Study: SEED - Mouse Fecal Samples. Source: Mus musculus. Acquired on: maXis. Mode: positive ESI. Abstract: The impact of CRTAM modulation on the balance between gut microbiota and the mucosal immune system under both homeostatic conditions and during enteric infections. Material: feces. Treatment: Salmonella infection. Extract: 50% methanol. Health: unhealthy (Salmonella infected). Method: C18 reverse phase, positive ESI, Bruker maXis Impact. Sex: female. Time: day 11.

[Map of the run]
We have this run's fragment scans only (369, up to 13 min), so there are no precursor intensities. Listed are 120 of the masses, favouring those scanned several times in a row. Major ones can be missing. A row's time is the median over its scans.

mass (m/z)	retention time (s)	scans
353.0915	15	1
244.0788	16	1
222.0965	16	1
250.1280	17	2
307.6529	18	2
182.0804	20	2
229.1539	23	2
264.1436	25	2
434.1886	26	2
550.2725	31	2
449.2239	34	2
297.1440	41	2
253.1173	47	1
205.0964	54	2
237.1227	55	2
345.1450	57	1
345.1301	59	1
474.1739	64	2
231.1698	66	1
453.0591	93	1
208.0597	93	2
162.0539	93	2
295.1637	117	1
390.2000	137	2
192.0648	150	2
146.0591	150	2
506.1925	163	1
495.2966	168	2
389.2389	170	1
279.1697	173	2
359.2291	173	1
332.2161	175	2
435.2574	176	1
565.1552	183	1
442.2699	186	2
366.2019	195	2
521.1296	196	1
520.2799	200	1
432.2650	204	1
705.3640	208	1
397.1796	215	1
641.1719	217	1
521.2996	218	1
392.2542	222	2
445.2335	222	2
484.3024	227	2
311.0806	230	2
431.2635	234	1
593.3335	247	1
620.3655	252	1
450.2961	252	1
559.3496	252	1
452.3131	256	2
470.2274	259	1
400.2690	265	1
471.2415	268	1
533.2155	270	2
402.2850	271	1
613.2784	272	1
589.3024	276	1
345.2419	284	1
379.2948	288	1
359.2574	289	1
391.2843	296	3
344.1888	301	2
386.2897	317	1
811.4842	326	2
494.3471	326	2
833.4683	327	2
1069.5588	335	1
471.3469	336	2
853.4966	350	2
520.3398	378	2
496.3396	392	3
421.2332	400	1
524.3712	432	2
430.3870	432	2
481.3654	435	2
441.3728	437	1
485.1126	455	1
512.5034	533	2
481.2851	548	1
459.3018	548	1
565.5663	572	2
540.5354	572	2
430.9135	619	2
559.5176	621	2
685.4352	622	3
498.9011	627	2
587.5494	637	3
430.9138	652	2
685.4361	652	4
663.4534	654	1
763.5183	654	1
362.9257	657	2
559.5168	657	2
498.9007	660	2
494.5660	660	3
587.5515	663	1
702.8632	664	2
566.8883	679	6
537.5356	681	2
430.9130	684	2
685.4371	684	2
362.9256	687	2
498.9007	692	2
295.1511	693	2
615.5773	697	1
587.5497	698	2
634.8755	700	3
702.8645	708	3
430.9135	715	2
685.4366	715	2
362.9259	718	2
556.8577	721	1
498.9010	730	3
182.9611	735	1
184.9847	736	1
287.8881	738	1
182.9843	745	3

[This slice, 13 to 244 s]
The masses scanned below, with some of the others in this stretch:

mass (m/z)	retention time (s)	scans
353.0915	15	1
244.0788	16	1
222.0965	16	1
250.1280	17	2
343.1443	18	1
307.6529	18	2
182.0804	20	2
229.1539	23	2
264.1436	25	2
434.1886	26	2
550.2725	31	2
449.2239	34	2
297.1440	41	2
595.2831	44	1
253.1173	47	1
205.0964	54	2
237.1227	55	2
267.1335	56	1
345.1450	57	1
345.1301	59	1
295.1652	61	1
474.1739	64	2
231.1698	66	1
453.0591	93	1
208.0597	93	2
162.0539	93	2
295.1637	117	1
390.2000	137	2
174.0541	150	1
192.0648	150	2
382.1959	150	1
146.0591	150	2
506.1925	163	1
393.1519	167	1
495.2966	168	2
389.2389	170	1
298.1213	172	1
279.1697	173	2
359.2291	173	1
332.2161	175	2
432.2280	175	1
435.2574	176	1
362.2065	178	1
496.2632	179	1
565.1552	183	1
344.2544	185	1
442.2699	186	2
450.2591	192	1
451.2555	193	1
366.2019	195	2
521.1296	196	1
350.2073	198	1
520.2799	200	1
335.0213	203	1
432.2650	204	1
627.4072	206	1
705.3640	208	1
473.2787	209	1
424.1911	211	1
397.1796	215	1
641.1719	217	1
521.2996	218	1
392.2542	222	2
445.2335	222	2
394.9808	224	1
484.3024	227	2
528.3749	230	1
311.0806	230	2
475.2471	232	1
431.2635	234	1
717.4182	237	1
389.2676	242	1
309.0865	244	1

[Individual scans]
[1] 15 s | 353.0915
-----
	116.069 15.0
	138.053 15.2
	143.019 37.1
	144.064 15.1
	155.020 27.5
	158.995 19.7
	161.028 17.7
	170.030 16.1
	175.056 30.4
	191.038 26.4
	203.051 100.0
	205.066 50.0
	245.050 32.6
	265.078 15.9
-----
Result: Mass differences fit C6H10O5 to 191.038. Low-mass fragments fit 116.069 C5H10NO2+.

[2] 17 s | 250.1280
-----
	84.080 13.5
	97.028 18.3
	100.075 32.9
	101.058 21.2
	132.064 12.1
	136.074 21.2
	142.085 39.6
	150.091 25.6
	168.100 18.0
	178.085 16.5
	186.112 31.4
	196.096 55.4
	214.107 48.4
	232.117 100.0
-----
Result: C10H20NO6+; most likely C10H19NO6 as [M+H]+. No structure assigned.
Candidates for C10H19NO6 [M+H]+, with the chance of each:
O=C(O)CCCCNCC1(O)OCC(O)C1O 15%
O=C(O)CCCCNCC(=O)C(O)C(O)CO (in silico) 8%
none of these 77%

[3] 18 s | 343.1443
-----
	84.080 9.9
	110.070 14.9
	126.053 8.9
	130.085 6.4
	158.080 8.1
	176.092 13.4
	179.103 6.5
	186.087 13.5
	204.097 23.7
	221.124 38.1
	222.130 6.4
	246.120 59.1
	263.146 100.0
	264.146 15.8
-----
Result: Low-mass fragments fit 84.080 C5H10N+.

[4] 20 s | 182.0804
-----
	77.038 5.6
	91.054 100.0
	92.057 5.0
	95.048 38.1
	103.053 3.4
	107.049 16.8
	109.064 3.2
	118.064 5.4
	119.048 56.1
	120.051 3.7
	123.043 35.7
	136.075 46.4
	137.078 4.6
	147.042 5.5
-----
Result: Tyrosine, C9H11NO3, [M+H]+, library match (level 2). SMILES NC(Cc1ccc(O)cc1)C(=O)O Regioisomers cannot be ruled out by MS2. Compound class: Organic acids and derivatives / Carboxylic acids and derivatives.

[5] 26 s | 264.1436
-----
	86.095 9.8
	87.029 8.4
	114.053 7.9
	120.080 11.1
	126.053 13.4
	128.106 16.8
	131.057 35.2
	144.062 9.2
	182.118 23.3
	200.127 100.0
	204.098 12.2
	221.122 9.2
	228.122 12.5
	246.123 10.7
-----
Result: Fragments: 200.127 C10H18NO3+, 182.118 C10H16NO2+, 128.106 C7H14NO+, 126.053 C6H8NO2+. C11H22NO6+; most likely C11H21NO6 as [M+H]+. No structure assigned. Likely class: Carboxylic acids and derivatives.
Candidates for C11H21NO6 [M+H]+, with the chance of each:
CC(C)CC(NCC(=O)C(O)C(O)CO)C(=O)O 19%
CC(C)CC(NCC1(O)OCC(O)C1O)C(=O)O (in silico) 16%
none of these 65%

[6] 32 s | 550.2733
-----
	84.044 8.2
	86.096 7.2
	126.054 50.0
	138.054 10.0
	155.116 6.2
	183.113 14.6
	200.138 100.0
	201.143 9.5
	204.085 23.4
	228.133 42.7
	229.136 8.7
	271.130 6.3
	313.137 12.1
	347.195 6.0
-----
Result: Fragments: 200.138 C9H18N3O2+, 126.054 C6H8NO2+. C22H40N5O11+; most likely C22H39N5O11 as [M+H]+. No structure assigned.
Candidates for C22H39N5O11 [M+H]+, with the chance of each:
CC(=O)NC1C(OC(C)C(NC(=O)C(CC(C)C)NC(=O)C(N)CC(N)=O)C(=O)O)OC(CO)C(O)C1O (in silico) 7%
CC(=O)NC1C(NC(=O)CC(N)C(=O)NC(CC(C)C)C(=O)NC(C(=O)O)C(C)O)OC(CO)C(O)C1O (in silico) 7%
CCC(C)C(NC(=O)C(N)CC(N)=O)C(=O)NC(C(=O)O)C(C)OC1OC(CO)C(O)C(O)C1NC(C)=O (in silico) 3%
none of these 83%

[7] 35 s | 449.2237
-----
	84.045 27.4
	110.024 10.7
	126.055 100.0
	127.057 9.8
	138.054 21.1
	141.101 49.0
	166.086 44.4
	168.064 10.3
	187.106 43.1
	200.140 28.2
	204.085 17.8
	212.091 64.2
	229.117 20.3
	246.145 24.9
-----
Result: C18H33N4O9+; most likely C18H32N4O9 as [M+H]+. No structure assigned.
Candidates for C18H32N4O9 [M+H]+, with the chance of each:
CC(=O)NC1C(NC(=O)CC(N)C(=O)NC(CC(C)C)C(=O)O)OC(CO)C(O)C1O (in silico) 12%
CCC(C)C(NC(=O)C(N)CC(=O)NC1OC(CO)C(O)C(O)C1NC(C)=O)C(=O)O (in silico) 5%
none of these 83%

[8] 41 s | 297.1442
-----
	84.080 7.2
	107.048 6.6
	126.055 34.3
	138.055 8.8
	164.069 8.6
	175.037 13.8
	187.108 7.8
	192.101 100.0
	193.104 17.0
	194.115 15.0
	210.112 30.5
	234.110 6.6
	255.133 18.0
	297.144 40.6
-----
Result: C14H21N2O5+; most likely C14H20N2O5 as [M+H]+. No structure assigned.
Candidates for C14H20N2O5 [M+H]+, with the chance of each:
CC(=O)NC(CCCCn1cc(O)c(=O)cc1C)C(=O)O (in silico) 7%
CC(=O)NC(CCCCn1ccc(=O)c(O)c1C)C(=O)O (in silico) 5%
CC(=O)NC(CCCCNCC(=O)c1ccco1)C(=O)O (in silico) 4%
none of these 84%

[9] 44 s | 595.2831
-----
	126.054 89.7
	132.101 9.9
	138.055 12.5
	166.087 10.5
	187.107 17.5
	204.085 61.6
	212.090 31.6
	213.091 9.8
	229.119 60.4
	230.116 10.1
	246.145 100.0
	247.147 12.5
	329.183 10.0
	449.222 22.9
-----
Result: Mass differences fit C6H10O4 to 449.222. C24H43N4O13+; most likely C24H42N4O13 as [M+H]+. No structure assigned.

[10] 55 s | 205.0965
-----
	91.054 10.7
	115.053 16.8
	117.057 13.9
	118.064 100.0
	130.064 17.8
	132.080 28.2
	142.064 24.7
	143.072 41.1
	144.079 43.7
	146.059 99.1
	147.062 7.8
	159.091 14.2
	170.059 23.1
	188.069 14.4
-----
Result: [M+H]+, C11H12N2O2, NC(Cc1c[nH]c2ccccc12)C(=O)O, Tryptophan [level 2] A positional isomer or stereoisomer could give the same spectrum. (Organoheterocyclic compounds / Indoles and derivatives)

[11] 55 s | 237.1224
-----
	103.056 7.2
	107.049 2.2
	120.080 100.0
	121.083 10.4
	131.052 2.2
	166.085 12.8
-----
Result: C12H17N2O3+; most likely C12H16N2O3 as [M+H]+. No structure assigned. Likely class: Carboxylic acids and derivatives.
Candidates for C12H16N2O3 [M+H]+, with the chance of each:
2-(ethylcarbamoylamino)-3-phenylpropanoic acid, CCNC(=O)NC(Cc1ccccc1)C(=O)O 14%
Ala-phe, CC(N)C(=O)NC(Cc1ccccc1)C(=O)O 11%
beta-Ala-Phe, NCCC(=O)NC(Cc1ccccc1)C(=O)O 5%
none of these 70%

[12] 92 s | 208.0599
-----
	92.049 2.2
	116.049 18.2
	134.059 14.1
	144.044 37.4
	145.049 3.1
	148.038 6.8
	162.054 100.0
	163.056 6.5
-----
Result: C10H10NO4+; most likely C10H9NO4 as [M+H]+. No structure assigned. Likely class: Indoles and derivatives.
Candidates for C10H9NO4 [M+H]+, with the chance of each:
2-(7-hydroxy-2-oxo-1,3-dihydroindol-3-yl)acetic acid, O=C(O)CC1C(=O)Nc2c(O)cccc21 14%
2-(6-hydroxy-2-oxo-1,3-dihydroindol-3-yl)acetic acid, O=C(O)CC1C(=O)Nc2cc(O)ccc21 5%
2-(5-hydroxy-2-oxo-1,3-dihydroindol-3-yl)acetic acid, O=C(O)CC1C(=O)Nc2ccc(O)cc21 (in silico) 3%
none of these 78%

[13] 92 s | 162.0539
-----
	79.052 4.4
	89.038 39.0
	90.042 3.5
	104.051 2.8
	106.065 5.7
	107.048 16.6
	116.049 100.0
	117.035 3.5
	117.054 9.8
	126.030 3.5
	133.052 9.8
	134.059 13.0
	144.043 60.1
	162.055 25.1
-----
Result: Fragments: 144.043 C9H6NO+, 116.049 C8H6N+. Composition C9H8NO2+; not identified further. Likely class: Quinolines and derivatives.

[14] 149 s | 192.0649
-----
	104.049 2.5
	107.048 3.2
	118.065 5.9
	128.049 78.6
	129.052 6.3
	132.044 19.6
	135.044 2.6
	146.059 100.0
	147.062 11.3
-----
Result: Neutral formula C10H9NO3 ([M+H]+); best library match (2-oxo-2,3-dihydro-1H-indol-3-yl)acetic acid, SMILES C1(O)=Nc2ccccc2C1CC(=O)O. Stereochemistry is not determined.

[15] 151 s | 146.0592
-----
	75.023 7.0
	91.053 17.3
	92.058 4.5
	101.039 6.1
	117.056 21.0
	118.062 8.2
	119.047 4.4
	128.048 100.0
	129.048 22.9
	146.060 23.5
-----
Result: Assigned product ions: 128.048 C9H6N+, 101.039 C8H5+, 91.053 C7H7+. Composition C9H8NO+; not identified further. Likely class: Isoquinolines and derivatives. Possibly formed in the source.

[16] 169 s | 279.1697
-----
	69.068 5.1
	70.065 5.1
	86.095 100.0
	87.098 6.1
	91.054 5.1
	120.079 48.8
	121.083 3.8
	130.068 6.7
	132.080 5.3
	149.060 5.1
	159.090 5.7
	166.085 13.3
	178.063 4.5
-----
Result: [M+H]+ of C15H22N2O3. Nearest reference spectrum H-Leu-Phe-OH, CC(C)CC(N)C(=O)NC(Cc1ccccc1)C(=O)O; the fit is partial, so an isomer is as likely.

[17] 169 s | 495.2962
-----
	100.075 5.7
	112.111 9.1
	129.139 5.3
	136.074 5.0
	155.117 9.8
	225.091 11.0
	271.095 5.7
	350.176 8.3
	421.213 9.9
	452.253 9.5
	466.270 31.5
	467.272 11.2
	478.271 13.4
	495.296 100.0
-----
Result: Fragment formulas: 466.270 C27H36N3O4+, 452.253 C26H34N3O4+, 225.091 C15H13O2+, 155.117 C8H15N2O+. C28H39N4O4+; most likely C28H38N4O4 as [M+H]+. No structure assigned.
Candidates for C28H38N4O4 [M+H]+, with the chance of each:
O=C1CC2NCCCNCCCCN(CCCN1)C(=O)CCc1ccc(O)c(c1)Oc1ccc2cc1 (in silico) 14%
O=C1CC2NCCCNCCCCN(CCCN1)C(=O)C(Cc1ccc(O)cc1)c1cc2ccc1O (in silico) 3%
none of these 83%

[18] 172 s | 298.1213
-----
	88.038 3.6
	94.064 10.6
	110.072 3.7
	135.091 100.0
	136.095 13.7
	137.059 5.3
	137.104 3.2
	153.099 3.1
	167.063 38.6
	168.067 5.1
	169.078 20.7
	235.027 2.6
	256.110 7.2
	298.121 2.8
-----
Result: Mass differences fit C5H7NO3 to 169.078. Tentative composition C13H20N3O3S+.

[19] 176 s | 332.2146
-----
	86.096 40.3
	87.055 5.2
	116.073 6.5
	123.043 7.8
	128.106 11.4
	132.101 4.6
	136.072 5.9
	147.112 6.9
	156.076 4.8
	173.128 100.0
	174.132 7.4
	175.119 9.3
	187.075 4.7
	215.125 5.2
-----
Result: C15H30N3O5+; most likely C15H29N3O5 as [M+H]+. No structure assigned. Likely class: Carboxylic acids and derivatives.
Candidates for C15H29N3O5 [M+H]+, with the chance of each:
Ser-Leu-Leu, CC(C)CC(NC(=O)C(CC(C)C)NC(=O)C(N)CO)C(=O)O 8%
Ser-Leu-Ile, CCC(C)C(NC(=O)C(CC(C)C)NC(=O)C(N)CO)C(=O)O 5%
Ser-Ile-Ile, CCC(C)C(NC(=O)C(NC(=O)C(N)CO)C(C)CC)C(=O)O 5%
Ser-Ile-Leu, CCC(C)C(NC(=O)C(N)CO)C(=O)NC(CC(C)C)C(=O)O 4%
none of these 78%

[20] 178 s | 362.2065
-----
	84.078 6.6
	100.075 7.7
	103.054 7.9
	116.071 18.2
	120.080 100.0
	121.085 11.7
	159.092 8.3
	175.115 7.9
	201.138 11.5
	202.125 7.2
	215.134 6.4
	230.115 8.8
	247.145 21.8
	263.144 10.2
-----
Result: C19H28N3O4+; most likely C19H27N3O4 as [M+H]+. No structure assigned. Likely class: Carboxylic acids and derivatives.
Candidates for C19H27N3O4 [M+H]+, with the chance of each:
NCCCCC(=O)NC(Cc1ccccc1)C(=O)N1CCCC1C(=O)O (in silico) 17%
Val-Phe-Pro, CC(C)C(N)C(=O)NC(Cc1ccccc1)C(=O)N1CCCC1C(=O)O 4%
none of these 79%

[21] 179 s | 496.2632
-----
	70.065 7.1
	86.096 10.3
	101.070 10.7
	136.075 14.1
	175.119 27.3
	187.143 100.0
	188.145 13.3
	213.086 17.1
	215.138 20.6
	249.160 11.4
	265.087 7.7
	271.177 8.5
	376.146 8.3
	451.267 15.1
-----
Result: Low-mass fragments fit 101.070 C4H9N2O+, 86.096 C5H12N+, 70.065 C4H8N+.

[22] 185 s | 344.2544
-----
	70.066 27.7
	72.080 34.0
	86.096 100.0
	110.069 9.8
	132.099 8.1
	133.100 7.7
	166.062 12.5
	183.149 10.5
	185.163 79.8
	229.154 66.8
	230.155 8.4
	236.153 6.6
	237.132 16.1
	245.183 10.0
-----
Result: Fragments: 229.154 C11H21N2O3+, 185.163 C10H21N2O+, 86.096 C5H12N+. C17H34N3O4+; most likely C17H33N3O4 as [M+H]+. No structure assigned.

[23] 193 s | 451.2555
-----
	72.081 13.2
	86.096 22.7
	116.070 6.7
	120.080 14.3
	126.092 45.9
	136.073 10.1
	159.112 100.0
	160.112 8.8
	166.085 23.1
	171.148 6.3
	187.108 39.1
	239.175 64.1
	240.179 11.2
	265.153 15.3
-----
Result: C22H35N4O6+; most likely C22H34N4O6 as [M+H]+. No structure assigned.
Candidates for C22H34N4O6 [M+H]+, with the chance of each:
CC(C)C(NC(=O)C(N)CO)C(=O)NC(C(=O)NC(Cc1ccccc1)C(=O)O)C(C)C (in silico) 13%
none of these 87%

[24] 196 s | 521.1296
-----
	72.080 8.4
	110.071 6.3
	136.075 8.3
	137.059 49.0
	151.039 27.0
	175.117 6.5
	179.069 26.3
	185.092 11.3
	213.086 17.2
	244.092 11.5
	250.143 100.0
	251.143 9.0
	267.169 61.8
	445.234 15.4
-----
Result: Low-mass fragments fit 72.080 C4H10N+.

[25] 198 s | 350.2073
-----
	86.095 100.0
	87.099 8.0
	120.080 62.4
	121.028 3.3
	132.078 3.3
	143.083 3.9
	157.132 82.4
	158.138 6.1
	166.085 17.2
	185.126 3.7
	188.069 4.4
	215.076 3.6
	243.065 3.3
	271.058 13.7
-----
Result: Likely Ile-Ala-Phe, CCC(C)C(N)C(=O)NC(C)C(=O)NC(Cc1ccccc1)C(=O)O or a close isomer (C18H27N3O4, [M+H]+). Likely class: Polypeptides.

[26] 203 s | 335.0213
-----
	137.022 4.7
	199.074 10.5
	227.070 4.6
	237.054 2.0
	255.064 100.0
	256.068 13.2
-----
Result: C15H11O7S+; most likely C15H10O7S as [M+H]+. No structure assigned. Likely class: Isoflavonoids.
Candidates for C15H10O7S [M+H]+, with the chance of each:
[3-(4-hydroxyphenyl)-4-oxochromen-7-yl] hydrogen sulfate, O=c1c(-c2ccc(O)cc2)coc2cc(OS(=O)(=O)O)ccc12 19%
Daidzein 4'-sulfate, O=c1c(-c2ccc(OS(=O)(=O)O)cc2)coc2cc(O)ccc12 12%
none of these 69%

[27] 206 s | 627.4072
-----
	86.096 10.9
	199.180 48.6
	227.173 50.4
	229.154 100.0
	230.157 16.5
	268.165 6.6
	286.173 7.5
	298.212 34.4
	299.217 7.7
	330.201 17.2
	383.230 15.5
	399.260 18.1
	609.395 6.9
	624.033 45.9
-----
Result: Fragments: 229.154 C11H21N2O3+, 227.173 C12H23N2O2+, 199.180 C11H23N2O+. C30H55N6O8+; most likely C30H54N6O8 as [M+H]+. No structure assigned.

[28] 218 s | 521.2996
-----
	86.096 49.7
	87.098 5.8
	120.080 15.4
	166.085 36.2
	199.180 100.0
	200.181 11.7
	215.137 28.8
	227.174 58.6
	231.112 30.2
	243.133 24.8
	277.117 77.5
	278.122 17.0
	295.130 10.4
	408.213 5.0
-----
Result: C26H41N4O7+; most likely C26H40N4O7 as [M+H]+. No structure assigned.
Candidates for C26H40N4O7 [M+H]+, with the chance of each:
CCC(C)C(N)C(=O)NC(C(=O)NC(CCC(=O)O)C(=O)NC(Cc1ccccc1)C(=O)O)C(C)CC (in silico) 11%
CCC(C)C(N)C(=O)NC(CC(C)C)C(=O)NC(CCC(=O)O)C(=O)NC(Cc1ccccc1)C(=O)O (in silico) 4%
CCC(C)C(NC(=O)C(N)CC(C)C)C(=O)NC(CCC(=O)O)C(=O)NC(Cc1ccccc1)C(=O)O (in silico) 4%
none of these 81%

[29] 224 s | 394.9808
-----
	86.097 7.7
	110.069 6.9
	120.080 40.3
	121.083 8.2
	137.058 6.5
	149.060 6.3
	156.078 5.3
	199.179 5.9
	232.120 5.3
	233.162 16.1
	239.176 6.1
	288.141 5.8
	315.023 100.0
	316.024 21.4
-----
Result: Mass differences fit SO3 to 315.023. Low-mass fragments fit 120.080 C8H10N+, 86.097 C5H12N+. Commonly read as 120.080 (phenylalanine immonium), though other structures fit.

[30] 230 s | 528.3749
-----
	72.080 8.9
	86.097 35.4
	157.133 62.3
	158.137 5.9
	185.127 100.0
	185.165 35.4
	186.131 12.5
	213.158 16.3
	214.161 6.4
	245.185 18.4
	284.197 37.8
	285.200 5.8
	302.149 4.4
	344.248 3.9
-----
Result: C26H50N5O6+; most likely C26H49N5O6 as [M+H]+. No structure assigned.

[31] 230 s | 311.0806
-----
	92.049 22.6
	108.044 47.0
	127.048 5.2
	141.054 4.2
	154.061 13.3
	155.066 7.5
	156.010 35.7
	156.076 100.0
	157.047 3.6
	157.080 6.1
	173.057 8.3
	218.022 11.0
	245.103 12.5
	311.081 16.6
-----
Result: [M+H]+ of Sulfadimethoxine (C12H14N4O4S); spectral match. c1(OC)cc(NS(=O)(=O)c2ccc(N)cc2)nc(OC)n1 Alternative with the same formula: Sulfadoxine (COc1ncnc(NS(=O)(=O)c2ccc(N)cc2)c1OC). Belongs to Benzenoids / Benzene and substituted derivatives.

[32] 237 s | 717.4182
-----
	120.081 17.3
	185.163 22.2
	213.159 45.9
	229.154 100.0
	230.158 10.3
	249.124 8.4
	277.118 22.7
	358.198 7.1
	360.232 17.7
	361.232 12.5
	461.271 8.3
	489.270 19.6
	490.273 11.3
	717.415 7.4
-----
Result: C36H57N6O9+; most likely C36H56N6O9 as [M+H]+. No structure assigned.

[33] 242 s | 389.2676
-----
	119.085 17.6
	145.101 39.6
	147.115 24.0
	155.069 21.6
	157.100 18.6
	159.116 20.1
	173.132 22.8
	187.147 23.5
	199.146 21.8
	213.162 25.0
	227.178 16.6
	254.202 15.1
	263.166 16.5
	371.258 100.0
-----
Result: Fragments: 371.258 C24H35O3+, 213.162 C16H21+, 187.147 C14H19+, 173.132 C13H17+, 147.115 C11H15+, 145.101 C11H13+. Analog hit: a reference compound | CC(CC(O)C(=O)O)C1CCC2C3C(O)CC4CC(O)CCC4(C)C3CCC12C | [M+H-H2O]+ | delta -2.0157 | -H2. (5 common, 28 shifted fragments) Ion formula C24H37O4+. The link is tentative.

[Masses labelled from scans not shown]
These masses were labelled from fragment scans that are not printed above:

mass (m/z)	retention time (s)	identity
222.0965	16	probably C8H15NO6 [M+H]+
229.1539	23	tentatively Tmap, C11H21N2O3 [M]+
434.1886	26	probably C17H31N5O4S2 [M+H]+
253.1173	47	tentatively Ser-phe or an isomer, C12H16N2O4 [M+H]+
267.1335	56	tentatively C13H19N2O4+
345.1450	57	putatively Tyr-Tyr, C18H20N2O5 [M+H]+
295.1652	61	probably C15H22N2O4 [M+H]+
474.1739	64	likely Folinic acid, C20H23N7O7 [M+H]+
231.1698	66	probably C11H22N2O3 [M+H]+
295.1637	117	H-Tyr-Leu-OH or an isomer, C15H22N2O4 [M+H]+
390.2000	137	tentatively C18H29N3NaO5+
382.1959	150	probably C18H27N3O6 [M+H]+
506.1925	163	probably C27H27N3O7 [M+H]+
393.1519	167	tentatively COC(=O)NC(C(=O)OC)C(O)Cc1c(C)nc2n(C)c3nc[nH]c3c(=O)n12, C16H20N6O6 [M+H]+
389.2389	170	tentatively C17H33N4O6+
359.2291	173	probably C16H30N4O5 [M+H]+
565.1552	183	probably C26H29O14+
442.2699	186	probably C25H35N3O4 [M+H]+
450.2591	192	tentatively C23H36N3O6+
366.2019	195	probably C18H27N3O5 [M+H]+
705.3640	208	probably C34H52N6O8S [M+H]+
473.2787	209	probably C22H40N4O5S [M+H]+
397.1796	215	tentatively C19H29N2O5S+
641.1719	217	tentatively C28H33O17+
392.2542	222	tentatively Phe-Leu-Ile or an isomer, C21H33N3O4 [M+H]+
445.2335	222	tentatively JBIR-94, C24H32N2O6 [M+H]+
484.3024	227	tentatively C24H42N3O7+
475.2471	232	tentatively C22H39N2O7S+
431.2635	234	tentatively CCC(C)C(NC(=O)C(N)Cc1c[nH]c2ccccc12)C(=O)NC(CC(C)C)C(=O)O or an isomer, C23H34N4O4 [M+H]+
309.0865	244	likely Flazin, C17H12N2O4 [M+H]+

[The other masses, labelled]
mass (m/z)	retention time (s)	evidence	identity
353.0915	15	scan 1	unknown
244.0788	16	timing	probably [M+Na]+ of the molecule that gives 222.0965 (C8H15NO6)
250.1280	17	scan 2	probably C10H19NO6 [M+H]+
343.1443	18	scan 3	unknown
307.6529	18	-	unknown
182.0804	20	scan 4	putatively Tyrosine, C9H11NO3 [M+H]+
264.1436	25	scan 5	probably C11H21NO6 [M+H]+
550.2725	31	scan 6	probably C22H39N5O11 [M+H]+
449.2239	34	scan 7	probably C18H32N4O9 [M+H]+
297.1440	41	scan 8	probably C14H20N2O5 [M+H]+
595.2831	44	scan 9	probably C24H42N4O13 [M+H]+
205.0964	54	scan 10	putatively Tryptophan, C11H12N2O2 [M+H]+
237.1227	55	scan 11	probably C12H16N2O3 [M+H]+
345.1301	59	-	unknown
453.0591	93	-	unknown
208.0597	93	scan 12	probably C10H9NO4 [M+H]+
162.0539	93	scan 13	C9H8NO2+
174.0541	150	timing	probably [M+H-H2O]+ of the molecule that gives 192.0648 (putatively (2-oxo-2,3-dihydro-1H-indol-3-yl)acetic acid)
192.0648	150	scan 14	putatively (2-oxo-2,3-dihydro-1H-indol-3-yl)acetic acid, C10H9NO3 [M+H]+
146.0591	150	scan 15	C9H8NO+
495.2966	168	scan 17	probably C28H38N4O4 [M+H]+
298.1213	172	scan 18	tentatively C13H20N3O3S+
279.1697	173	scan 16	tentatively H-Leu-Phe-OH or an isomer, C15H22N2O3 [M+H]+
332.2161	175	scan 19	probably C15H29N3O5 [M+H]+
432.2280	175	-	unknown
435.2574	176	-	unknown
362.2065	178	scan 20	probably C19H27N3O4 [M+H]+
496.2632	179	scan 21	unknown
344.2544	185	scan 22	probably C17H33N3O4 [M+H]+
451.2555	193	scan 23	probably C22H34N4O6 [M+H]+
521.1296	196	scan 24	unknown
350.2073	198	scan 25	likely Ile-Ala-Phe or an isomer, C18H27N3O4 [M+H]+
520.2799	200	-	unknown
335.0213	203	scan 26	probably C15H10O7S [M+H]+
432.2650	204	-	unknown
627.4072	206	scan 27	probably C30H54N6O8 [M+H]+
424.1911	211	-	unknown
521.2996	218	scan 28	probably C26H40N4O7 [M+H]+
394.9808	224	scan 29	unknown
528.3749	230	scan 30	probably C26H49N5O6 [M+H]+
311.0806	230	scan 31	putatively Sulfadimethoxine or an isomer, C12H14N4O4S [M+H]+, often an added standard
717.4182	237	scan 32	probably C36H56N6O9 [M+H]+
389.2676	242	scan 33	C24H37O4+

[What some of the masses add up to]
- At 16 s, 2 masses probably come from one molecule, C8H15NO6: 222.0965 [M+H]+ and 244.0788 [M+Na]+.
- At 150 s, 2 masses probably come from one molecule, putatively (2-oxo-2,3-dihydro-1H-indol-3-yl)acetic acid (C10H9NO3): 192.0648 [M+H]+ and 174.0541 [M+H-H2O]+.